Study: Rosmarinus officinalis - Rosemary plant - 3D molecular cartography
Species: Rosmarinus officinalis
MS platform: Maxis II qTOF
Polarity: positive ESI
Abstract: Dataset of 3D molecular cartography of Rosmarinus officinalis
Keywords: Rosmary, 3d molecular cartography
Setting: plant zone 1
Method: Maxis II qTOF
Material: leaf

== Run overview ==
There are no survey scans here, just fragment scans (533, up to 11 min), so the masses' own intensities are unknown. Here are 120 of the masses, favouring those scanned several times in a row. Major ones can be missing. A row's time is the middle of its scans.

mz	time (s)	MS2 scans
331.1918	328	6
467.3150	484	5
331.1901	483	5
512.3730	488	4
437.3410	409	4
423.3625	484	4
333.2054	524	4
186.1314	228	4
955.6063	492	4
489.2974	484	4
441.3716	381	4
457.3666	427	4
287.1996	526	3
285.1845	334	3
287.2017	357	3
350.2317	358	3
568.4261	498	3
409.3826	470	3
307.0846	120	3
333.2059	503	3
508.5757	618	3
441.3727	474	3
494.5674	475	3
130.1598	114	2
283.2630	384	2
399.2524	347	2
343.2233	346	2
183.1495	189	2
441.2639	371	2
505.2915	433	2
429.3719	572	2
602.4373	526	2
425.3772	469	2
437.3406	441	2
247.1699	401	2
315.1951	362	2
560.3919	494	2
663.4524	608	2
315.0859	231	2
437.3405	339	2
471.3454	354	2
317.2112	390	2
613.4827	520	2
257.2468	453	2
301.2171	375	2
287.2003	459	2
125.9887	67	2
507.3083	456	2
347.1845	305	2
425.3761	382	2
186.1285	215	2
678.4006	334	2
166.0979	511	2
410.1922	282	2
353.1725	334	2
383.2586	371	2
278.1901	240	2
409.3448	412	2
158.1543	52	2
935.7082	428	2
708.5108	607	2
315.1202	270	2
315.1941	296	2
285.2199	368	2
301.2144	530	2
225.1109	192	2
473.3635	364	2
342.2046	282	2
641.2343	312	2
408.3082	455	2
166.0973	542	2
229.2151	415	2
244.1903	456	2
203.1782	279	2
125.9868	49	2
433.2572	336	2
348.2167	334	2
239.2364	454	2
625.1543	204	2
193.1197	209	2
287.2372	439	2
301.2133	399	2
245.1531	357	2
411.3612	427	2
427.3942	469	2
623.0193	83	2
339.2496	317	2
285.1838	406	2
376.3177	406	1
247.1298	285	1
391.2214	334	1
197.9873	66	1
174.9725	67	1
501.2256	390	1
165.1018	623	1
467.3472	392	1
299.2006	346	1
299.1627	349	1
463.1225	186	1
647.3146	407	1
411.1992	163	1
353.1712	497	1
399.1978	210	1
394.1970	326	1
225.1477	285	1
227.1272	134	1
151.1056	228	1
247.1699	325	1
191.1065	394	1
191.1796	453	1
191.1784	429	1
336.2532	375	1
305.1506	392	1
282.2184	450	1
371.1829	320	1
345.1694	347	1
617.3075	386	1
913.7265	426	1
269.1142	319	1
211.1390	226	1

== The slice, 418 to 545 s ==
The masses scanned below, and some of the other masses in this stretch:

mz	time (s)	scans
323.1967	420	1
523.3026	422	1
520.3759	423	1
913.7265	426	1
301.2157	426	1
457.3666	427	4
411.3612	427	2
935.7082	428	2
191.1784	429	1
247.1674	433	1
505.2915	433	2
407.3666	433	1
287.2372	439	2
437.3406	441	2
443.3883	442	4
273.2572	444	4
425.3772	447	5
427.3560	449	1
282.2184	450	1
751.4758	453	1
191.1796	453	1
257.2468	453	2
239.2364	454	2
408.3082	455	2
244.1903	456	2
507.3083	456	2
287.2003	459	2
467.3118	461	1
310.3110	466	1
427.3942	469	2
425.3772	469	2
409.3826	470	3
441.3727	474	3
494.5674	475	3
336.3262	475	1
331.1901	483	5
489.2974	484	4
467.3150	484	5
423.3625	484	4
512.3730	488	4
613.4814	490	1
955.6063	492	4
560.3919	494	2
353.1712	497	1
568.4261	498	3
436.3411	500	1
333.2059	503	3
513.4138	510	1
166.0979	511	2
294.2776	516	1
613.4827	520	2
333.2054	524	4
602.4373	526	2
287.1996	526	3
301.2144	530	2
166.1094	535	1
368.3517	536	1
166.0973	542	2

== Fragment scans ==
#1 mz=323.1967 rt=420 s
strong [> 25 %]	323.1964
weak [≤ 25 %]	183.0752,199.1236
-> Ion formula probably C20H28NaO2+. This ion alone may not settle the call.

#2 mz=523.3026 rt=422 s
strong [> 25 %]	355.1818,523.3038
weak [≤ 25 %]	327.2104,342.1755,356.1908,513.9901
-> Ion formula probably C30H44NaO6+. A better scan would help confirm this.

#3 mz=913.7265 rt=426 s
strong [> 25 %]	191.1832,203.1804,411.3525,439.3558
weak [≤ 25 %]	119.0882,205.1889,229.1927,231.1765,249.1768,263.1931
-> Ion formula probably C60H97O6+. Some main peaks are unassigned, so the spectrum may be mixed.

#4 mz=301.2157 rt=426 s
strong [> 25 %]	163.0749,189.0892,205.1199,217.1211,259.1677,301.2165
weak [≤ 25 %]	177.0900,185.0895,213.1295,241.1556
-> Ion C20H29O2+, likely [M+H]+ of C20H28O2; structure open. A better scan would help confirm this.
Possible structures for C20H28O2 [M+H]+ (probability): Sugiol, CC(C)c1cc2c(cc1O)C1(C)CCCC(C)(C)C1CC2=O 28%; Villosin, C=C1CCC2C(C)(C)CCCC2(C)C1C=CC1=CCOC1=O 11%; CC(C)c1ccc2c(c1O)C(=O)CC1C(C)(C)CCCC21C 3%; none of these 58%
Assigned peaks: 301.2165 C20H29O2+ precursor; 259.1677 C17H23O2+ loss of C3H6; 217.1211 C14H17O2+ loss of C6H12; 177.0900 C11H13O2+ loss of C9H16; 163.0749 C10H11O2+ loss of C10H18

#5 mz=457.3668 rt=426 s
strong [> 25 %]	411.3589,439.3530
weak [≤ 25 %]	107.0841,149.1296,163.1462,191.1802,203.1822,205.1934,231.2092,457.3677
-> Ion formula C30H49O3+; adduct and structure open. A better scan would help confirm this.
Possible structures for C30H48O3 [M+H]+ (probability): Betulinic Acid, C=C(C)C1CCC2(C(=O)O)CCC3(C)C(CCC4C5(C)CCC(O)C(C)(C)C5CCC43C)C12 13%; Ursolic acid, CC1CCC2(C(=O)O)CCC3(C)C(=CCC4C5(C)CCC(O)C(C)(C)C5CCC43C)C2C1C 3%; none of these 84%
Assigned peaks: 457.3677 C30H49O3+ precursor; 411.3589 C29H47O+ loss of CH2O2; 231.2092 C17H27+; 205.1934 C15H25+; 191.1802 C14H23+

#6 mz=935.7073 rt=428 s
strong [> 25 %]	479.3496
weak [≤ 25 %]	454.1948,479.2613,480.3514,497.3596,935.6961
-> Ion formula probably C60H96NaO6+. A better scan would help confirm this.
Assigned peaks: 479.2613 C33H35O3+

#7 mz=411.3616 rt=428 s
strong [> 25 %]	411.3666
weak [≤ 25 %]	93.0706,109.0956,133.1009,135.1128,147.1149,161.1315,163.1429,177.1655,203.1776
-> By mass alone: 163.1429 C7H19N2O2+, 133.1009 C10H13+, 93.0706 C7H9+. No formula scored well. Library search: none.

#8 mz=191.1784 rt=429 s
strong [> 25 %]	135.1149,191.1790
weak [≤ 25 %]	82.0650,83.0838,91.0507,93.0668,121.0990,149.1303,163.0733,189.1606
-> Ion formula probably C14H23+.

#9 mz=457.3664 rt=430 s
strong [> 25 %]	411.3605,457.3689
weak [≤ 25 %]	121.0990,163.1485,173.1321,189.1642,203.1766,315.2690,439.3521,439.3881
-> Ion C30H49O3+, likely [M+H]+ of C30H48O3; structure open. Class: Prenol lipids.
Possible structures for C30H48O3 [M+H]+ (probability): Betulinic Acid, C=C(C)C1CCC2(C(=O)O)CCC3(C)C(CCC4C5(C)CCC(O)C(C)(C)C5CCC43C)C12 22%; Ursolic acid, CC1CCC2(C(=O)O)CCC3(C)C(=CCC4C5(C)CCC(O)C(C)(C)C5CCC43C)C2C1C 5%; Bacosine, C=C(C)C1CCC2(C)CCC3(C(=O)O)C(CCC4C5(C)CCC(O)C(C)(C)C5CCC43C)C12 3%; none of these 70%
Assigned peaks: 457.3689 C30H49O3+ precursor; 411.3605 C29H47O+ loss of CH2O2; 315.2690 C22H35O+ loss of C8H14O2; 189.1642 C14H21+; 173.1321 C13H17+; 163.1485 C12H19+

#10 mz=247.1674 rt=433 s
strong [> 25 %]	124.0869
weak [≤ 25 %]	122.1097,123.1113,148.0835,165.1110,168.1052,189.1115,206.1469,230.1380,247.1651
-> Ion formula probably C12H19N6+. A better scan would help confirm this.
Assigned peaks: 247.1651 C12H19N6+ precursor; 230.1380 C12H16N5+ loss of NH3; 124.0869 C6H10N3+ loss of C6H9N3

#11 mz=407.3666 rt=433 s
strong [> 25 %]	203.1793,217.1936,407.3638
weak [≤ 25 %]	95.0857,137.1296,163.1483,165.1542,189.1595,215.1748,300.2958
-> Ion formula probably C30H47+.

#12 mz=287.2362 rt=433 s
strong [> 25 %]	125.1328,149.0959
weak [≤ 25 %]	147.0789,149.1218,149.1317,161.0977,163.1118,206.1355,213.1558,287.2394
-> [M+H]+ of C20H30O; a weak lead is 14-Isopropylpodocarpa-8,11,13-trien-13-ol, CC(C)c1c(O)ccc2c1CCC1C(C)(C)CCCC21C or something close to it.
Possible structures for C20H30O [M+H]+ (probability): 14-Isopropylpodocarpa-8,11,13-trien-13-ol, CC(C)c1c(O)ccc2c1CCC1C(C)(C)CCCC21C 28%; Ferruginol, CC(C)c1cc2c(cc1O)C1(C)CCCC(C)(C)C1CC2 14%; CC(C)c1ccc2c(c1)CCC1C(C)(C)CCCC1(C)O2 4%; none of these 54%
Assigned peaks: 287.2394 C20H31O+ precursor; 163.1118 C11H15O+ loss of C9H16; 149.1317 C11H17+ loss of C9H14O; 149.0959 C10H13O+ loss of C10H18; 125.1328 C9H17+ loss of C11H14O

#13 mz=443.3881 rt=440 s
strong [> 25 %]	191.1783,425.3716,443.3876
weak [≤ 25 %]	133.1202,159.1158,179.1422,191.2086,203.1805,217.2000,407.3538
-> Ion formula C30H51O2+; adduct and structure open.

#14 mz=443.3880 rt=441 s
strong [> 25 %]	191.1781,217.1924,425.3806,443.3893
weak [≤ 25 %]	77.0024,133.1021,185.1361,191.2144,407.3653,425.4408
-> Ion C30H51O2+, likely [M+H]+ of C30H50O2; structure open. Class: Prenol lipids.
Possible structures for C30H50O2 [M+H]+ (probability): Brein, CC1CCC2(C)C(O)CC3(C)C(=CCC4C5(C)CCC(O)C(C)(C)C5CCC43C)C2C1C 7%; Sophoradiol, CC1(C)CC(O)C2(C)CCC3(C)C(=CCC4C5(C)CCC(O)C(C)(C)C5CCC43C)C2C1 6%; none of these 87%
Assigned peaks: 443.3893 C30H51O2+ precursor; 425.3806 C30H49O+ loss of H2O; 407.3653 C30H47+ loss of 2 H2O; 191.1781 C14H23+; 133.1021 C10H13+

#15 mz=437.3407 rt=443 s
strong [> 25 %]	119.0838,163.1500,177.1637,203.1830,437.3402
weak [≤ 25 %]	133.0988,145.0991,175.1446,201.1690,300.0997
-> Ion formula C30H45O2+; adduct and structure open. Some main peaks are unassigned, so the spectrum may be mixed.

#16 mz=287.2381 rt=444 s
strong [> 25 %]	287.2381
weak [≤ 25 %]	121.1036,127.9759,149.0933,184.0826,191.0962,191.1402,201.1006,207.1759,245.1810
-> Ion formula probably C20H31O+. A better scan would help confirm this.

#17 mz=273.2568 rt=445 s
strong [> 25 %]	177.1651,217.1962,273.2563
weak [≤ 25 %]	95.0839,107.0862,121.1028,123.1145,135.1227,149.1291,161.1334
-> Ion formula C20H33+; adduct and structure open.

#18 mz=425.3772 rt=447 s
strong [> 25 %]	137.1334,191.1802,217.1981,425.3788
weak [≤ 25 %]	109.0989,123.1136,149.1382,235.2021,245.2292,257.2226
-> Ion formula C30H49O+; adduct and structure open. Some main peaks are unassigned, so the spectrum may be mixed.

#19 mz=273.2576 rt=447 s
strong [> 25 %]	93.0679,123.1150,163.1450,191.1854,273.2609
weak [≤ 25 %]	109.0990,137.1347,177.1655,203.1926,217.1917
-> No formula scored well. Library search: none.

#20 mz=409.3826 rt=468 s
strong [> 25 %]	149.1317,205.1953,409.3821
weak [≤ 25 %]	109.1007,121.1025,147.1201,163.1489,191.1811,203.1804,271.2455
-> Ion formula C30H49+; adduct and structure open.
Assigned peaks: 409.3821 C30H49+ precursor; 205.1953 C15H25+; 203.1804 C15H23+; 163.1489 C12H19+; 149.1317 C11H17+; 109.1007 C8H13+

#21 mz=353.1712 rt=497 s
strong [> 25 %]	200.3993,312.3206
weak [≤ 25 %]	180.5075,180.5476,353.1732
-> Ion formula C20H26NaO4+; adduct and structure open. This ion alone may not settle the call. Some main peaks are unassigned, so the spectrum may be mixed.

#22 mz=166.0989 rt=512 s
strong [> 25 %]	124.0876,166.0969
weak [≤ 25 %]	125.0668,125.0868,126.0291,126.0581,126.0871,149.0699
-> Ion C8H12N3O+, likely [M+H]+ of C8H11N3O; structure open. Class: Organonitrogen compounds.
Possible structures for C8H11N3O [M+H]+ (probability): N-(4,6-dimethylpyrimidin-2-yl)acetamide, CC(=O)Nc1nc(C)cc(C)n1 5%; N-(2,5-dimethylpyrimidin-4-yl)acetamide, CC(=O)Nc1nc(C)ncc1C (in silico) 5%; none of these 90%
Assigned peaks: 166.0969 C8H12N3O+ precursor; 149.0699 C8H9N2O+ loss of NH3; 124.0876 C6H10N3+ loss of C2H2O

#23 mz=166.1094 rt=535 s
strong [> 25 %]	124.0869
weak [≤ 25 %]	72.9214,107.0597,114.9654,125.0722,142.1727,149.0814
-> No formula scored well. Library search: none.

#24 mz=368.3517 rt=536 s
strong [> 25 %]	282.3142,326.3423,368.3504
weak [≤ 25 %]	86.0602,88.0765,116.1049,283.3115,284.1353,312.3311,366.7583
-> Ion formula C23H46NO2+; adduct and structure open.
Assigned peaks: 368.3504 C23H46NO2+ precursor; 326.3423 C21H44NO+ loss of C2H2O; 282.3142 C19H40N+ loss of C4H6O2; 88.0765 C4H10NO+; 86.0602 C4H8NO+

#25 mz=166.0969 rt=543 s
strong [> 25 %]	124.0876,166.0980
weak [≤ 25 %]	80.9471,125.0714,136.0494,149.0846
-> Ion C8H12N3O+, likely [M+H]+ of C8H11N3O; structure open. Class: Organonitrogen compounds.
Possible structures for C8H11N3O [M+H]+ (probability): N-(2,5-dimethylpyrimidin-4-yl)acetamide, CC(=O)Nc1nc(C)ncc1C (in silico) 8%; N-(2,6-dimethylpyrimidin-4-yl)acetamide, CC(=O)Nc1cc(C)nc(C)n1 (in silico) 6%; N-(4,6-dimethylpyrimidin-2-yl)acetamide, CC(=O)Nc1nc(C)cc(C)n1 6%; none of these 80%
Assigned peaks: 166.0980 C8H12N3O+ precursor; 136.0494 C6H6N3O+ loss of C2H6; 125.0714 C6H9N2O+ loss of C2H3N; 124.0876 C6H10N3+ loss of C2H2O

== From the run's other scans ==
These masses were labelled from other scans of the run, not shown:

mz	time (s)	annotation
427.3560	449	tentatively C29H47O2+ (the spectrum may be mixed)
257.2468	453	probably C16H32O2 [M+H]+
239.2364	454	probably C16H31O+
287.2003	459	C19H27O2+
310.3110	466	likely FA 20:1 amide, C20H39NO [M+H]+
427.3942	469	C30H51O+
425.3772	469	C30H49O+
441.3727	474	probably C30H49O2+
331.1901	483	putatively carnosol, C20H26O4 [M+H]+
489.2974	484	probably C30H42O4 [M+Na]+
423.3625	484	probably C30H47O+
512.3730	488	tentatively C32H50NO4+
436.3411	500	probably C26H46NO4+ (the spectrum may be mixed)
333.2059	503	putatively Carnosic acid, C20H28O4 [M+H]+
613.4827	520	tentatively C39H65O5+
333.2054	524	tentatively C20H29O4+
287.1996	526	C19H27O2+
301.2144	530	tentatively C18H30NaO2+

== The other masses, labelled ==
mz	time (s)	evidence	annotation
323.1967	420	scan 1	tentatively C20H28NaO2+
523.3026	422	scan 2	tentatively C30H44NaO6+
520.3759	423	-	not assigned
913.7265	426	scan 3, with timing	probably [2M+H]+ of the molecule that gives 457.3666 (C30H48O3)
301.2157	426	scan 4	probably C20H28O2 [M+H]+
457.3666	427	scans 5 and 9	probably C30H48O3 [M+H]+
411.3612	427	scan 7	not assigned
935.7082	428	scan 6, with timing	probably [2M+Na]+ of the molecule that gives 457.3666 (C30H48O3)
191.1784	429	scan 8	tentatively C14H23+
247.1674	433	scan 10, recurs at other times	tentatively C12H19N6+ (perhaps background, or a peak's tail)
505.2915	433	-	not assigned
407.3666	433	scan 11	tentatively C30H47+
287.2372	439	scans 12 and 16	tentatively 14-Isopropylpodocarpa-8,11,13-trien-13-ol or an isomer, C20H30O [M+H]+
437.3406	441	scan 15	probably C30H45O2+ (the spectrum may be mixed)
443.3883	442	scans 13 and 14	probably C30H50O2 [M+H]+
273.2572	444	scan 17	probably C20H33+
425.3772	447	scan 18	probably C30H49O+ (the spectrum may be mixed)
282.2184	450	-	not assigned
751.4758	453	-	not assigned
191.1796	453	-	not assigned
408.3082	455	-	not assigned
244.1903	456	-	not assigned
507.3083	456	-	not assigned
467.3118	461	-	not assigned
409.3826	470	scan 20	C30H49+
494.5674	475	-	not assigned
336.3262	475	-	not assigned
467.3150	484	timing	probably [M+H]+ of the molecule that gives 489.2974 (C30H42O4)
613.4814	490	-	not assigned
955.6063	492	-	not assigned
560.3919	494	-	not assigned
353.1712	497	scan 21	probably C20H26NaO4+ (the spectrum may be mixed)
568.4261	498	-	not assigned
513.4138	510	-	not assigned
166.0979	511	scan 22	probably C8H11N3O [M+H]+
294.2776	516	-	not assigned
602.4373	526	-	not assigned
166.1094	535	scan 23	not assigned
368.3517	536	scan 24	C23H46NO2+
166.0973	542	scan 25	probably C8H11N3O [M+H]+

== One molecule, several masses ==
- At 427 s, 3 masses probably come from one molecule, C30H48O3: 457.3666 [M+H]+, 913.7265 [2M+H]+ and 935.7082 [2M+Na]+.
- At 484 s, 2 masses probably come from one molecule, C30H42O4: 489.2974 [M+Na]+ and 467.3150 [M+H]+.